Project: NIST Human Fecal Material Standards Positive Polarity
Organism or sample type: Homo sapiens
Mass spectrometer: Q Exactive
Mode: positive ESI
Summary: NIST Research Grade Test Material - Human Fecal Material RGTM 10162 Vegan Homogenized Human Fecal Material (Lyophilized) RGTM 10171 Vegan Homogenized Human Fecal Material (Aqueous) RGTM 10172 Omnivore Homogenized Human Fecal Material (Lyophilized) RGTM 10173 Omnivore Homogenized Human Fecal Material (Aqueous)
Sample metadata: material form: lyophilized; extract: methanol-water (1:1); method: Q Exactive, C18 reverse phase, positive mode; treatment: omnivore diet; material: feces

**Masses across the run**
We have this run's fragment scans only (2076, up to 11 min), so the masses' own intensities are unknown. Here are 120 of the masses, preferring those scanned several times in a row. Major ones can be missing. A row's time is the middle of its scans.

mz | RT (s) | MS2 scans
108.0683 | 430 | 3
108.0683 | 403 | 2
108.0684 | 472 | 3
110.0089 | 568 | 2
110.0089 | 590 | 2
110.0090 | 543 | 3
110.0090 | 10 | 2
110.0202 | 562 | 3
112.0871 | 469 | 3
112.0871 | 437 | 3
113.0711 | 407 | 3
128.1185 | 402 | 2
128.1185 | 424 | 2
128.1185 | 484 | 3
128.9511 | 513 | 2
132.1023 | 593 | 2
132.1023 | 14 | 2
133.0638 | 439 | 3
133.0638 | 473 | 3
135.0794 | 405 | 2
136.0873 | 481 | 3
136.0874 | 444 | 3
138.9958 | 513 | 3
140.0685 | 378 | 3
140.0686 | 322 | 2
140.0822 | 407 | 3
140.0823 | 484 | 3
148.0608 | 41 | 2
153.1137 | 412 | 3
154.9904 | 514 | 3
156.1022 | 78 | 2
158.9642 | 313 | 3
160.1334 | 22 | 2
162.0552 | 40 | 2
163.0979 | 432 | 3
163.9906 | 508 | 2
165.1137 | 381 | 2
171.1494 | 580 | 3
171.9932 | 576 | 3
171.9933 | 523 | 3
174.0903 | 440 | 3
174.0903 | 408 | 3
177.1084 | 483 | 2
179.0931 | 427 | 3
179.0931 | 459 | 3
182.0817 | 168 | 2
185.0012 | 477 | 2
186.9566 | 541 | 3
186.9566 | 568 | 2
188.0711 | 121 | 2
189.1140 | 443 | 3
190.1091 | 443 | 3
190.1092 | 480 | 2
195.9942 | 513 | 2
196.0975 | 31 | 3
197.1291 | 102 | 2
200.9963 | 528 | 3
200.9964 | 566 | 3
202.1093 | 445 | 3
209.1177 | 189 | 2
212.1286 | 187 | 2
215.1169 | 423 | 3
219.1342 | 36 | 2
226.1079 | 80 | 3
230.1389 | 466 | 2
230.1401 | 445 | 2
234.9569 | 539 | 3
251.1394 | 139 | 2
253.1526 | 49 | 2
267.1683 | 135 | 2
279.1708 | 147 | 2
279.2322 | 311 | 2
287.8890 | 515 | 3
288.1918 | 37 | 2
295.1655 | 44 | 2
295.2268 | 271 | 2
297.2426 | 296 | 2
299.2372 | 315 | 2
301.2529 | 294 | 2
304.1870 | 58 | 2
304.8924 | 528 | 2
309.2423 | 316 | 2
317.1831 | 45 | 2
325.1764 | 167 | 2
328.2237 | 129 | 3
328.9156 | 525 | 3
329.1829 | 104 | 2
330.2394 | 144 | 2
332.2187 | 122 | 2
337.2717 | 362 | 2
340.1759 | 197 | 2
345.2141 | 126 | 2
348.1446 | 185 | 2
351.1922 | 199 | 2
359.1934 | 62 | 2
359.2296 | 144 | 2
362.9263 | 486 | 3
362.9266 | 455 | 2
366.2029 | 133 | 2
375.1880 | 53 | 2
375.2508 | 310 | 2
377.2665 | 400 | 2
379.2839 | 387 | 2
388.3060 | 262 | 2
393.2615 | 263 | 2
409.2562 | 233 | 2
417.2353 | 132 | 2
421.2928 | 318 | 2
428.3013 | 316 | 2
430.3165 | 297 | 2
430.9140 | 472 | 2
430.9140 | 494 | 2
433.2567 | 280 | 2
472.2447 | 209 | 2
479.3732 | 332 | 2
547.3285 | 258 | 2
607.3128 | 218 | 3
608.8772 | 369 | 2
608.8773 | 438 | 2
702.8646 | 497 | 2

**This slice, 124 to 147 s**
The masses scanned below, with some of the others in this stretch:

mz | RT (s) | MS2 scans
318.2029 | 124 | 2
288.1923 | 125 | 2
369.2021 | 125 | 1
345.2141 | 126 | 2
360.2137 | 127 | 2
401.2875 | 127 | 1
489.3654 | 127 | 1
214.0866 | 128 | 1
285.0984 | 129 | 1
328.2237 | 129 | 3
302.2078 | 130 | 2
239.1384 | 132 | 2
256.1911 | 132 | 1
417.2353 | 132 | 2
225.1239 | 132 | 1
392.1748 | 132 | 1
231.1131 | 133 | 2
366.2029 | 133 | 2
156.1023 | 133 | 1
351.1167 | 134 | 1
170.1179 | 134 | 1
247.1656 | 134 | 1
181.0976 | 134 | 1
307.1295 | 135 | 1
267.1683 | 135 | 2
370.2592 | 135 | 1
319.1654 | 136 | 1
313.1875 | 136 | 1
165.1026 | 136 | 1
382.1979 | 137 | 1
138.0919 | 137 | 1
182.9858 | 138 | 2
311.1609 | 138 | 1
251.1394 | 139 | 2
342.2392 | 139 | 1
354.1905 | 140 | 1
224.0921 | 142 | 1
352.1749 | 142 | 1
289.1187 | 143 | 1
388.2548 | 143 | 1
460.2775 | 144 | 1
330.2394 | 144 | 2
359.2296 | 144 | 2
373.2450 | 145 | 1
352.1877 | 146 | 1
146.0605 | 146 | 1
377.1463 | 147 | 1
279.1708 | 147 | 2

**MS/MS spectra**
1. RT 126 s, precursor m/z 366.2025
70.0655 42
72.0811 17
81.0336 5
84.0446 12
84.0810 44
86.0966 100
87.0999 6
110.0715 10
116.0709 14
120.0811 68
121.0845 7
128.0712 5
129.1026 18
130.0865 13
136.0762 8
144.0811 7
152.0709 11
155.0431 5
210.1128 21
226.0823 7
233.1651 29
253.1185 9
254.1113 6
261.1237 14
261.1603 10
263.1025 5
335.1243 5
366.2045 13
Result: Tentatively Ser-Leu-Phe, CC(C)CC(NC(=O)C(N)CO)C(=O)NC(Cc1ccccc1)C(=O)O or a related isomer (C18H27N3O5, [M+H]+). Estimated probability 0.52. Class: Polypeptides.
Peak formulas, by exact mass:
70.0655: C4H8N+
72.0811: C4H10N+
81.0336: C5H5O+
84.0446: C4H6NO+
84.0810: C5H10N+
86.0966: C5H12N+
110.0715: C5H8N3+
116.0709: C5H10NO2+
120.0811: C8H10N+
128.0712: C6H10NO2+
129.1026: C6H13N2O+
130.0865: C6H12NO2+
136.0762: C8H10NO+
144.0811: C10H10N+
152.0709: C8H10NO2+
210.1128: C11H16NO3+
226.0823: C9H12N3O4+
233.1651: C14H21N2O+
253.1185: C12H17N2O4+
261.1237: C14H17N2O3+
261.1603: C15H21N2O2+
263.1025: C13H15N2O4+
366.2045: C18H28N3O5+ (precursor)

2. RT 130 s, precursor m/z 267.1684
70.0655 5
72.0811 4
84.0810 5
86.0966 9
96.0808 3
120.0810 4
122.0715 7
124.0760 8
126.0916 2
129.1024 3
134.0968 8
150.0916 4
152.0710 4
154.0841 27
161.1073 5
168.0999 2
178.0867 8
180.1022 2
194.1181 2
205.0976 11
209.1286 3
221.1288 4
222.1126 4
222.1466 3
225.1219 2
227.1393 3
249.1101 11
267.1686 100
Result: Best ion formula, uncertain: C12H24N2NaO3+. This scan alone may not settle the call. Estimated probability 0.82.
Ranked candidates for C12H24N2O3 [M+Na]+:
Leucylleucine, CC(C)CC(N)C(=O)NC(CC(C)C)C(=O)O, p=0.10
H-Ile-Leu-OH, CCC(C)C(N)C(=O)NC(CC(C)C)C(=O)O, p=0.07
Isoleucylisoleucine, CCC(C)C(N)C(=O)NC(C(=O)O)C(C)CC, p=0.04
something else, p=0.79
Peak formulas, by exact mass:
70.0655: C4H8N+
72.0811: C4H10N+
84.0810: C5H10N+
86.0966: C5H12N+
96.0808: C6H10N+
120.0810: C8H10N+
124.0760: C7H10NO+
126.0916: C7H12NO+
129.1024: C6H13N2O+
134.0968: C9H12N+
150.0916: C9H12NO+
154.0841: C6H13NNaO2+
161.1073: C10H13N2+
168.0999: C7H15NNaO2+ loss of C5H9NO
180.1022: C10H14NO2+
194.1181: C11H16NO2+
222.1466: C11H21NNaO2+ loss of CH3NO
225.1219: C9H18N2NaO3+ loss of C3H6
267.1686: C12H24N2NaO3+ (precursor)

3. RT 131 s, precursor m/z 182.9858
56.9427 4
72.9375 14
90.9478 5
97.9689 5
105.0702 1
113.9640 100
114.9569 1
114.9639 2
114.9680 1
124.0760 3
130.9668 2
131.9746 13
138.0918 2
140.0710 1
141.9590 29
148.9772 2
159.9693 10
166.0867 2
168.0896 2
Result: Likely inorganic or metal-containing ion. Estimated probability 0.80.

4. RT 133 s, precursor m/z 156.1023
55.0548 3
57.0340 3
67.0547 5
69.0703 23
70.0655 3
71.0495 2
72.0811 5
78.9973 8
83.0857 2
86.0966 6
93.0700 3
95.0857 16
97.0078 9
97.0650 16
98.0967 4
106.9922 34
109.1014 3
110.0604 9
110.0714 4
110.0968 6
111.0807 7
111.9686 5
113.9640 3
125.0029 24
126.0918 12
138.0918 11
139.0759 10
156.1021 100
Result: Ion C8H14NO2+, likely [M+H]+ of C8H13NO2; structure open. Estimated probability 0.80.
Peak formulas, by exact mass:
55.0548: C4H7+
57.0340: C3H5O+ loss of C5H9NO
67.0547: C5H7+ loss of C3H7NO2
69.0703: C5H9+ loss of C3H5NO2
70.0655: C4H8N+ loss of C4H6O2
71.0495: C4H7O+ loss of C4H7NO
72.0811: C4H10N+ loss of C4H4O2
83.0857: C6H11+ loss of C2H3NO2
86.0966: C5H12N+ loss of C3H2O2
93.0700: C7H9+ loss of CH5NO2
95.0857: C7H11+ loss of CH3NO2
97.0650: C6H9O+ loss of C2H5NO
98.0967: C6H12N+ loss of C2H2O2
110.0604: C6H8NO+ loss of C2H6O
110.0968: C7H12N+ loss of CH2O2
111.0807: C7H11O+ loss of CH3NO
126.0918: C7H12NO+ loss of CH2O
138.0918: C8H12NO+ loss of H2O
139.0759: C8H11O2+ loss of NH3
156.1021: C8H14NO2+ (precursor)

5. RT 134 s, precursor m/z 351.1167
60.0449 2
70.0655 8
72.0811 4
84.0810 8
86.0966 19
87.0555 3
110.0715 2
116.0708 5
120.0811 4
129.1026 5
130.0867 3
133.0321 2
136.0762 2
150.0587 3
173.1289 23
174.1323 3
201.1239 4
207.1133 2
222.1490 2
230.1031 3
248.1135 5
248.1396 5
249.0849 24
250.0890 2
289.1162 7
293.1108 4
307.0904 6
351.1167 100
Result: Ion C14H20N2NaO7+, likely [M+Na]+ of C14H20N2O7; structure open. Estimated probability 0.71.
Ranked candidates for C14H20N2O7 [M+Na]+:
COC1=C(NC(C(=O)O)C(C)O)CC(CO)=CC1=NCC(=O)O, p=0.46
CC=C(NC1=C(OC)C(=NCC(=O)O)CC(O)(CO)C1)C(=O)O, p=0.15
something else, p=0.39
Peak formulas, by exact mass:
60.0449: C2H6NO+
70.0655: C4H8N+
72.0811: C4H10N+
84.0810: C5H10N+
86.0966: C5H12N+
87.0555: C3H7N2O+
116.0708: C5H10NO2+
120.0811: C8H10N+
129.1026: C6H13N2O+
130.0867: C6H12NO2+
136.0762: C8H10NO+
173.1289: C8H17N2O2+
201.1239: C9H17N2O3+
207.1133: C11H15N2O2+
230.1031: C10H16NO5+
248.1135: C10H18NO6+
249.0849: C10H14N2NaO4+
289.1162: C13H18N2NaO4+ loss of CH2O3
293.1108: C12H18N2NaO5+ loss of C2H2O2
307.0904: C12H16N2NaO6+ loss of C2H4O
351.1167: C14H20N2NaO7+ (precursor)

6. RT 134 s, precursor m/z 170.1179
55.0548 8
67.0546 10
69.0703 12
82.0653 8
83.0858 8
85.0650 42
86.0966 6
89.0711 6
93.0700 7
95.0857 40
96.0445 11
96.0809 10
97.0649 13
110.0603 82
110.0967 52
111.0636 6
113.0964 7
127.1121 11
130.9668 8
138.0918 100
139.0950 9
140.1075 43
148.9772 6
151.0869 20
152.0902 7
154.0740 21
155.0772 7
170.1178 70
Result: Ion C9H16NO2+, likely [M+H]+ of C9H15NO2; structure open. Estimated probability 0.82.
Peak formulas, by exact mass:
55.0548: C4H7+
67.0546: C5H7+
69.0703: C5H9+
82.0653: C5H8N+ loss of C4H8O2
83.0858: C6H11+ loss of C3H5NO2
85.0650: C5H9O+ loss of C4H7NO
86.0966: C5H12N+ loss of C4H4O2
93.0700: C7H9+ loss of C2H7NO2
95.0857: C7H11+ loss of C2H5NO2
96.0445: C5H6NO+ loss of C4H10O
96.0809: C6H10N+ loss of C3H6O2
97.0649: C6H9O+ loss of C3H7NO
110.0603: C6H8NO+ loss of C3H8O
110.0967: C7H12N+ loss of C2H4O2
113.0964: C7H13O+ loss of C2H3NO
127.1121: C8H15O+ loss of HNCO
138.0918: C8H12NO+ loss of CH4O
140.1075: C8H14NO+ loss of CH2O
170.1178: C9H16NO2+ (precursor)

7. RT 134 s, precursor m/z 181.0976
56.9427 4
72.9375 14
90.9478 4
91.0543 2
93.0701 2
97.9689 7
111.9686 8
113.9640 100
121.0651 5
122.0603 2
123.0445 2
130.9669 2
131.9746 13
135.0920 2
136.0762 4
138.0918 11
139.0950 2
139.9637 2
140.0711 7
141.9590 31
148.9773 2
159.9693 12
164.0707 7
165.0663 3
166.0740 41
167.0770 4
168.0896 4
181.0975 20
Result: Ion formula C9H13N2O2+; adduct and structure open. This scan alone may not settle the call. Some main peaks are unassigned, so the spectrum may be mixed.

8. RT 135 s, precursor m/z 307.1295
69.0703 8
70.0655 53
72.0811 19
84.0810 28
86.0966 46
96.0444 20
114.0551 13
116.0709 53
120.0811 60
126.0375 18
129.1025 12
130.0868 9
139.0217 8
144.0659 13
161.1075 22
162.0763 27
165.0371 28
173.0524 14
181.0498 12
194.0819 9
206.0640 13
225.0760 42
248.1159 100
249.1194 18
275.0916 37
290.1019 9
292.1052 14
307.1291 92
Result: Best ion formula, uncertain: C15H19N2O5+. Another ion of the same compound would help confirm this. Estimated probability 0.61.
Peak formulas, by exact mass:
69.0703: C5H9+
70.0655: C4H8N+
72.0811: C4H10N+
84.0810: C5H10N+
86.0966: C5H12N+
96.0444: C5H6NO+
114.0551: C5H8NO2+
116.0709: C5H10NO2+
120.0811: C8H10N+
129.1025: C6H13N2O+
130.0868: C6H12NO2+
144.0659: C6H10NO3+
161.1075: C10H13N2+
162.0763: C6H12NO4+
181.0498: C9H9O4+
194.0819: C10H12NO3+
225.0760: C11H13O5+ loss of C4H6N2
248.1159: C13H16N2O3+•
290.1019: C15H16NO5+ loss of NH3
292.1052: C14H16N2O5+•
307.1291: C15H19N2O5+ (precursor)

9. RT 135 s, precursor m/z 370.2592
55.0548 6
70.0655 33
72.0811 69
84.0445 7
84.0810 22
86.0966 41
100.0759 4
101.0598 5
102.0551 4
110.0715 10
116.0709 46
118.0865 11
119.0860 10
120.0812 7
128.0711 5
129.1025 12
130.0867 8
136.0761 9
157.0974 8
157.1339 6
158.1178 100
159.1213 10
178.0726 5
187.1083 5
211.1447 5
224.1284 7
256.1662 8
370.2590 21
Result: Best ion formula, uncertain: C20H36NO5+. Estimated probability 0.76. Class: Carboxylic acids and derivatives.
Peak formulas, by exact mass:
55.0548: C4H7+
70.0655: C4H8N+
72.0811: C4H10N+
84.0445: C4H6NO+
84.0810: C5H10N+
86.0966: C5H12N+
100.0759: C5H10NO+
101.0598: C5H9O2+
102.0551: C4H8NO2+
116.0709: C5H10NO2+
118.0865: C5H12NO2+
119.0860: C9H11+
120.0812: C8H10N+
128.0711: C6H10NO2+
130.0867: C6H12NO2+
136.0761: C8H10NO+
158.1178: C8H16NO2+
224.1284: C12H18NO3+
370.2590: C20H36NO5+ (precursor)

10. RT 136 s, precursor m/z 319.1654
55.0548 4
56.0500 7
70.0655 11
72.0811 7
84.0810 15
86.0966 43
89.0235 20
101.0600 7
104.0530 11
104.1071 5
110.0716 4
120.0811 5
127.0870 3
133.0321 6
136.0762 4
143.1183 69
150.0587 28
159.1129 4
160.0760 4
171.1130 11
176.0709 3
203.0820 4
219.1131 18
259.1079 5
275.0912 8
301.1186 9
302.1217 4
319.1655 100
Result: Best ion formula, uncertain: C17H23N2O4+. The call may need more than this one scan. Estimated probability 0.78.
Peak formulas, by exact mass:
55.0548: C4H7+
56.0500: C3H6N+
70.0655: C4H8N+
72.0811: C4H10N+
84.0810: C5H10N+
86.0966: C5H12N+
89.0235: C3H5O3+
101.0600: C5H9O2+
104.1071: C5H14NO+
120.0811: C8H10N+
127.0870: C6H11N2O+
136.0762: C8H10NO+
143.1183: C7H15N2O+
159.1129: C7H15N2O2+
160.0760: C10H10NO+
171.1130: C8H15N2O2+
176.0709: C10H10NO2+
203.0820: C11H11N2O2+
219.1131: C12H15N2O2+
259.1079: C14H15N2O3+ loss of C3H8O
319.1655: C17H23N2O4+ (precursor)

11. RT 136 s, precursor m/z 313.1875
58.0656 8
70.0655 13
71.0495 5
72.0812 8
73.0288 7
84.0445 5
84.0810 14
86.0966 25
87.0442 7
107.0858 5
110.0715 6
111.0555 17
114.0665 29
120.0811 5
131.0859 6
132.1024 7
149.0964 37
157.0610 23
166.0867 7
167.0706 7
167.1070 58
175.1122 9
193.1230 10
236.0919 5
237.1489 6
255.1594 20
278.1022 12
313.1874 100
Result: Tentative formulas, best first: C14H25N4O4+, score 0.67. Top candidate: [M+H]+ of C14H24N4O4. Assuming C14H25N4O4+: fragments: 193.1230 C12H17O2+, 175.1122 C12H15O+, 167.1070 C10H15O2+, 167.0706 C9H11O3+, 166.0867 C9H12NO2+, 157.0610 C6H9N2O3+, 149.0964 C10H13O+, 132.1024 C6H14NO2+, 131.0859 C10H11+, 120.0811 C8H10N+, 114.0665 C4H8N3O+, 111.0555 C5H7N2O+, 110.0715 C5H8N3+, 107.0858 C8H11+, 87.0442 C4H7O2+, 86.0966 C5H12N+, 84.0810 C5H10N+, 84.0445 C4H6NO+, 73.0288 C3H5O2+, 72.0812 C4H10N+, 71.0495 C4H7O+, 70.0655 C4H8N+, 58.0656 C3H8N+.

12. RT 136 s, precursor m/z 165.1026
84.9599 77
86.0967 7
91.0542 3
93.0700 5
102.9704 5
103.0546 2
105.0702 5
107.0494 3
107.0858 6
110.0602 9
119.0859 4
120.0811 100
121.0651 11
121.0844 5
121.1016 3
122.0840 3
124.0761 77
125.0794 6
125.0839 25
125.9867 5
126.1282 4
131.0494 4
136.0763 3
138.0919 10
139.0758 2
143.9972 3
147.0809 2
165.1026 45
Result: Best ion formula, uncertain: C9H13N2O+. May be an in-source fragment. Estimated probability 0.84.
Peak formulas, by exact mass:
93.0700: C7H9+ loss of C2H4N2O
105.0702: C8H9+ loss of CH4N2O
107.0858: C8H11+ loss of CH2N2O
110.0602: C6H8NO+ loss of C3H5N
120.0811: C8H10N+ loss of CH3NO
121.0651: C8H9O+ loss of CH4N2
124.0761: C7H10NO+ loss of C2H3N
138.0919: C8H12NO+ loss of HCN
165.1026: C9H13N2O+ (precursor)

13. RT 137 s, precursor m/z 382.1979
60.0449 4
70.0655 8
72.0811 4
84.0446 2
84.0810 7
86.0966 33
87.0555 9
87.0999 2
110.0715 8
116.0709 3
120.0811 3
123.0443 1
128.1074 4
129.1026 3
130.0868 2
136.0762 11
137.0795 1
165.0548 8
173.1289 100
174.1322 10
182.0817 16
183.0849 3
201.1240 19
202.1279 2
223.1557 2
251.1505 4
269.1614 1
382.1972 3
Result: Ion C18H28N3O6+, likely [M+H]+ of C18H27N3O6; structure open. Estimated probability 1.00. Class: Polypeptides.
Peak formulas, by exact mass:
60.0449: C2H6NO+
70.0655: C4H8N+
84.0810: C5H10N+
86.0966: C5H12N+
87.0555: C3H7N2O+
110.0715: C5H8N3+
136.0762: C8H10NO+
165.0548: C9H9O3+
173.1289: C8H17N2O2+
182.0817: C9H12NO3+
201.1240: C9H17N2O3+
382.1972: C18H28N3O6+ (precursor)

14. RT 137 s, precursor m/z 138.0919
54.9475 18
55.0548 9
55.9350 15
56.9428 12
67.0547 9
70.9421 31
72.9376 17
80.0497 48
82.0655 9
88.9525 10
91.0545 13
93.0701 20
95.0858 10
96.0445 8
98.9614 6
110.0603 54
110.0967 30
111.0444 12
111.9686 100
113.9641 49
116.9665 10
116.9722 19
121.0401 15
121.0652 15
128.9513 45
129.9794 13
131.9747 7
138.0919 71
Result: Best ion formula, uncertain: C8H12NO+. This scan alone may not settle the call. Some main peaks are unassigned, so the spectrum may be mixed.

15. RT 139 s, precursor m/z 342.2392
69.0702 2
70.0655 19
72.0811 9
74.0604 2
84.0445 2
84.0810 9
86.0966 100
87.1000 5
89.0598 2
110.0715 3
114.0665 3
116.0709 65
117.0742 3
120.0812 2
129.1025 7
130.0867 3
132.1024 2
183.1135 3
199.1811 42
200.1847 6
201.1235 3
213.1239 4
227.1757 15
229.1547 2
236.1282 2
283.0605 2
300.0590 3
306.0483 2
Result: Tentatively Ile-Ile-Pro, CCC(C)C(N)C(=O)NC(C(=O)N1CCCC1C(=O)O)C(C)CC or a related isomer (C17H31N3O4, [M+H]+). Estimated probability 0.52. Class: Carboxylic acids and derivatives.
Ranked candidates for C17H31N3O4 [M+H]+:
Ile-Ile-Pro, CCC(C)C(N)C(=O)NC(C(=O)N1CCCC1C(=O)O)C(C)CC, p=0.25
Ile-Leu-Pro, CCC(C)C(N)C(=O)NC(CC(C)C)C(=O)N1CCCC1C(=O)O, p=0.08
Leu-Ile-Pro, CCC(C)C(NC(=O)C(N)CC(C)C)C(=O)N1CCCC1C(=O)O, p=0.05
Leu-Leu-Pro, CC(C)CC(N)C(=O)NC(CC(C)C)C(=O)N1CCCC1C(=O)O, p=0.05
something else, p=0.57
Peak formulas, by exact mass:
70.0655: C4H8N+
72.0811: C4H10N+
84.0810: C5H10N+
86.0966: C5H12N+
116.0709: C5H10NO2+
129.1025: C6H13N2O+
199.1811: C11H23N2O+
227.1757: C12H23N2O2+

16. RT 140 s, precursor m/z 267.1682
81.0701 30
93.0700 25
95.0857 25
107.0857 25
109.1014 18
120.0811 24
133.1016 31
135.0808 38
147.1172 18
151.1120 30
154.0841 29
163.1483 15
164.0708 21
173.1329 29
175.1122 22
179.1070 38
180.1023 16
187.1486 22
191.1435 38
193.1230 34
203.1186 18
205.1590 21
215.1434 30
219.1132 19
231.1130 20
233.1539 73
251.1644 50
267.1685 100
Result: Ion C12H24N2NaO3+, likely [M+Na]+ of C12H24N2O3; structure open. Estimated probability 0.71. Class: Carboxylic acids and derivatives. This scan alone may not settle the call.
Ranked candidates for C12H24N2O3 [M+Na]+:
Leucylleucine, CC(C)CC(N)C(=O)NC(CC(C)C)C(=O)O, p=0.11
H-Ile-Leu-OH, CCC(C)C(N)C(=O)NC(CC(C)C)C(=O)O, p=0.08
Isoleucylisoleucine, CCC(C)C(N)C(=O)NC(C(=O)O)C(C)CC, p=0.05
H-Leu-Ile-OH, CCC(C)C(NC(=O)C(N)CC(C)C)C(=O)O, p=0.03
something else, p=0.73
Peak formulas, by exact mass:
81.0701: C6H9+
93.0700: C7H9+
95.0857: C7H11+
107.0857: C8H11+
109.1014: C8H13+
120.0811: C8H10N+
133.1016: C10H13+
135.0808: C9H11O+
147.1172: C11H15+
151.1120: C10H15O+
154.0841: C6H13NNaO2+
175.1122: C12H15O+
179.1070: C11H15O2+
180.1023: C10H14NO2+
193.1230: C12H17O2+
267.1685: C12H24N2NaO3+ (precursor)

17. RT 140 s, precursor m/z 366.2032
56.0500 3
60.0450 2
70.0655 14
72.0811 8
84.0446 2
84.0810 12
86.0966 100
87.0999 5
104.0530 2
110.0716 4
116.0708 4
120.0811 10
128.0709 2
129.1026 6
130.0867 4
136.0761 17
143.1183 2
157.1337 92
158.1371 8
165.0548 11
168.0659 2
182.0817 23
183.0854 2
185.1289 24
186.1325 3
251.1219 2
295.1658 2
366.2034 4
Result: Ion C18H28N3O5+, likely [M+H]+ of C18H27N3O5; structure open. Estimated probability 0.99. Class: Polypeptides.
Ranked candidates for C18H27N3O5 [M+H]+:
Ile-Ala-Tyr, CCC(C)C(N)C(=O)NC(C)C(=O)NC(Cc1ccc(O)cc1)C(=O)O, p=0.17
Ala-Ile-Tyr, CCC(C)C(NC(=O)C(C)N)C(=O)NC(Cc1ccc(O)cc1)C(=O)O, p=0.10
Leu-Ala-Tyr, CC(C)CC(N)C(=O)NC(C)C(=O)NC(Cc1ccc(O)cc1)C(=O)O, p=0.06
something else, p=0.67
Peak formulas, by exact mass:
70.0655: C4H8N+
72.0811: C4H10N+
84.0810: C5H10N+
86.0966: C5H12N+
110.0716: C5H8N3+
120.0811: C8H10N+
129.1026: C6H13N2O+
136.0761: C8H10NO+
157.1337: C8H17N2O+
165.0548: C9H9O3+
182.0817: C9H12NO3+
185.1289: C9H17N2O2+
366.2034: C18H28N3O5+ (precursor)

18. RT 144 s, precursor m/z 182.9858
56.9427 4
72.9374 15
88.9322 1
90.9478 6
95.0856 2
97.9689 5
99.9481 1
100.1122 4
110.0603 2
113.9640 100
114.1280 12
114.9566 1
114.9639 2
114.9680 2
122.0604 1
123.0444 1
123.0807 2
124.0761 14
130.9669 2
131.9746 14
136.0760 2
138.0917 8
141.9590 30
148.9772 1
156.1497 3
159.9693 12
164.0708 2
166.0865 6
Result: Likely inorganic or metal-containing ion. Estimated probability 0.80.

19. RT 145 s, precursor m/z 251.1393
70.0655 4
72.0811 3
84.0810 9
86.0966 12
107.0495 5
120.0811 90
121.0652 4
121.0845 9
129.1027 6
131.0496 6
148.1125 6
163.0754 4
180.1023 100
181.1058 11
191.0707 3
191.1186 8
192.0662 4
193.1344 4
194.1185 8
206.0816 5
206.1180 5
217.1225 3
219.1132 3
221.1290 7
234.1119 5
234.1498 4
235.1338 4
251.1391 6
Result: Tentatively COC(=O)C(Cc1ccccc1)NC(=O)C(C)N or a related isomer (C13H18N2O3, [M+H]+). Estimated probability 0.59. Class: Carboxylic acids and derivatives.
Peak formulas, by exact mass:
84.0810: C5H10N+
86.0966: C5H12N+
107.0495: C7H7O+
120.0811: C8H10N+
129.1027: C6H13N2O+
131.0496: C9H7O+
148.1125: C10H14N+
180.1023: C10H14NO2+ loss of C3H5NO
191.1186: C11H15N2O+ loss of C2H4O2
192.0662: C10H10NO3+ loss of C3H9N
194.1185: C11H16NO2+ loss of C2H3NO
206.0816: C11H12NO3+ loss of C2H7N
206.1180: C12H16NO2+ loss of CH3NO
221.1290: C12H17N2O2+ loss of CH2O
251.1391: C13H19N2O3+ (precursor)

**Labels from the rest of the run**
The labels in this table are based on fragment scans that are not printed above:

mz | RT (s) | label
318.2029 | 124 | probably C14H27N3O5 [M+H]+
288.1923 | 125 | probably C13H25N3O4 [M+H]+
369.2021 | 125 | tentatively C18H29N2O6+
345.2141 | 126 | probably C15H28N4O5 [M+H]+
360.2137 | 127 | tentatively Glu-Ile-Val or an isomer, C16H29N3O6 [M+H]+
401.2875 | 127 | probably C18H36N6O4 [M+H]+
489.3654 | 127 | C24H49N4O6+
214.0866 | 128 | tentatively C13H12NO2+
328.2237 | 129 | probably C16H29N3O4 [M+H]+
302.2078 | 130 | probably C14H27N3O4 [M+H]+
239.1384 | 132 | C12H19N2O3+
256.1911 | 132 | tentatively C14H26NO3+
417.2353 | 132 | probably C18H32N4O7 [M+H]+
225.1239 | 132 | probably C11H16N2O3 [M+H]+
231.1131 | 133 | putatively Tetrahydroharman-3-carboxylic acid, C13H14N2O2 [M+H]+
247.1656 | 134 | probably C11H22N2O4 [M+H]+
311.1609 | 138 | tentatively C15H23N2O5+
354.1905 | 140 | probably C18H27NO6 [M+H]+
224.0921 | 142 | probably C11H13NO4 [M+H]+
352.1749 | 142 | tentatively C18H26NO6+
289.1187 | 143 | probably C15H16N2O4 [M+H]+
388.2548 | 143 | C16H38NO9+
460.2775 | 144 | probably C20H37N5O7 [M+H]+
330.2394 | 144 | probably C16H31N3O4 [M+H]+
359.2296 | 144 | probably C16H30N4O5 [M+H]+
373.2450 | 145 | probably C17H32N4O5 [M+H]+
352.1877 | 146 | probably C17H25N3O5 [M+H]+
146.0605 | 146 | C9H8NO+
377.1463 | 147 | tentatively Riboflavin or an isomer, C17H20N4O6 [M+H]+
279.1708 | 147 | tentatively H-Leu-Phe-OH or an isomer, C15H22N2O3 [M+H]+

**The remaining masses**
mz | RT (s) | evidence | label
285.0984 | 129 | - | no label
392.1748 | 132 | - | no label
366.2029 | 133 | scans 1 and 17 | tentatively Ser-Leu-Phe or an isomer, C18H27N3O5 [M+H]+
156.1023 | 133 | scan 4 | probably C8H13NO2 [M+H]+
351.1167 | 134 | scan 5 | probably C14H20N2O7 [M+Na]+
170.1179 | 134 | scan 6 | probably C9H15NO2 [M+H]+
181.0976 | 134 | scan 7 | probably C9H13N2O2+ (the spectrum may be mixed)
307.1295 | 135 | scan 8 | tentatively C15H19N2O5+
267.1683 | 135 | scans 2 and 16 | probably C12H24N2O3 [M+Na]+
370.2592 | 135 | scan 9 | tentatively C20H36NO5+
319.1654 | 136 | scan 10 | tentatively C17H23N2O4+
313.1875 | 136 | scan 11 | no label
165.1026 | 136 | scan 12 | tentatively C9H13N2O+
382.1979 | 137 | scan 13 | probably C18H27N3O6 [M+H]+
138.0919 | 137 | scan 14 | tentatively C8H12NO+ (the spectrum may be mixed)
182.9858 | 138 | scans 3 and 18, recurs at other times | probably an inorganic or metal-containing ion (perhaps background, or a peak's tail)
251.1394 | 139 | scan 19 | tentatively COC(=O)C(Cc1ccccc1)NC(=O)C(C)N or an isomer, C13H18N2O3 [M+H]+
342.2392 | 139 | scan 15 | tentatively Ile-Ile-Pro or an isomer, C17H31N3O4 [M+H]+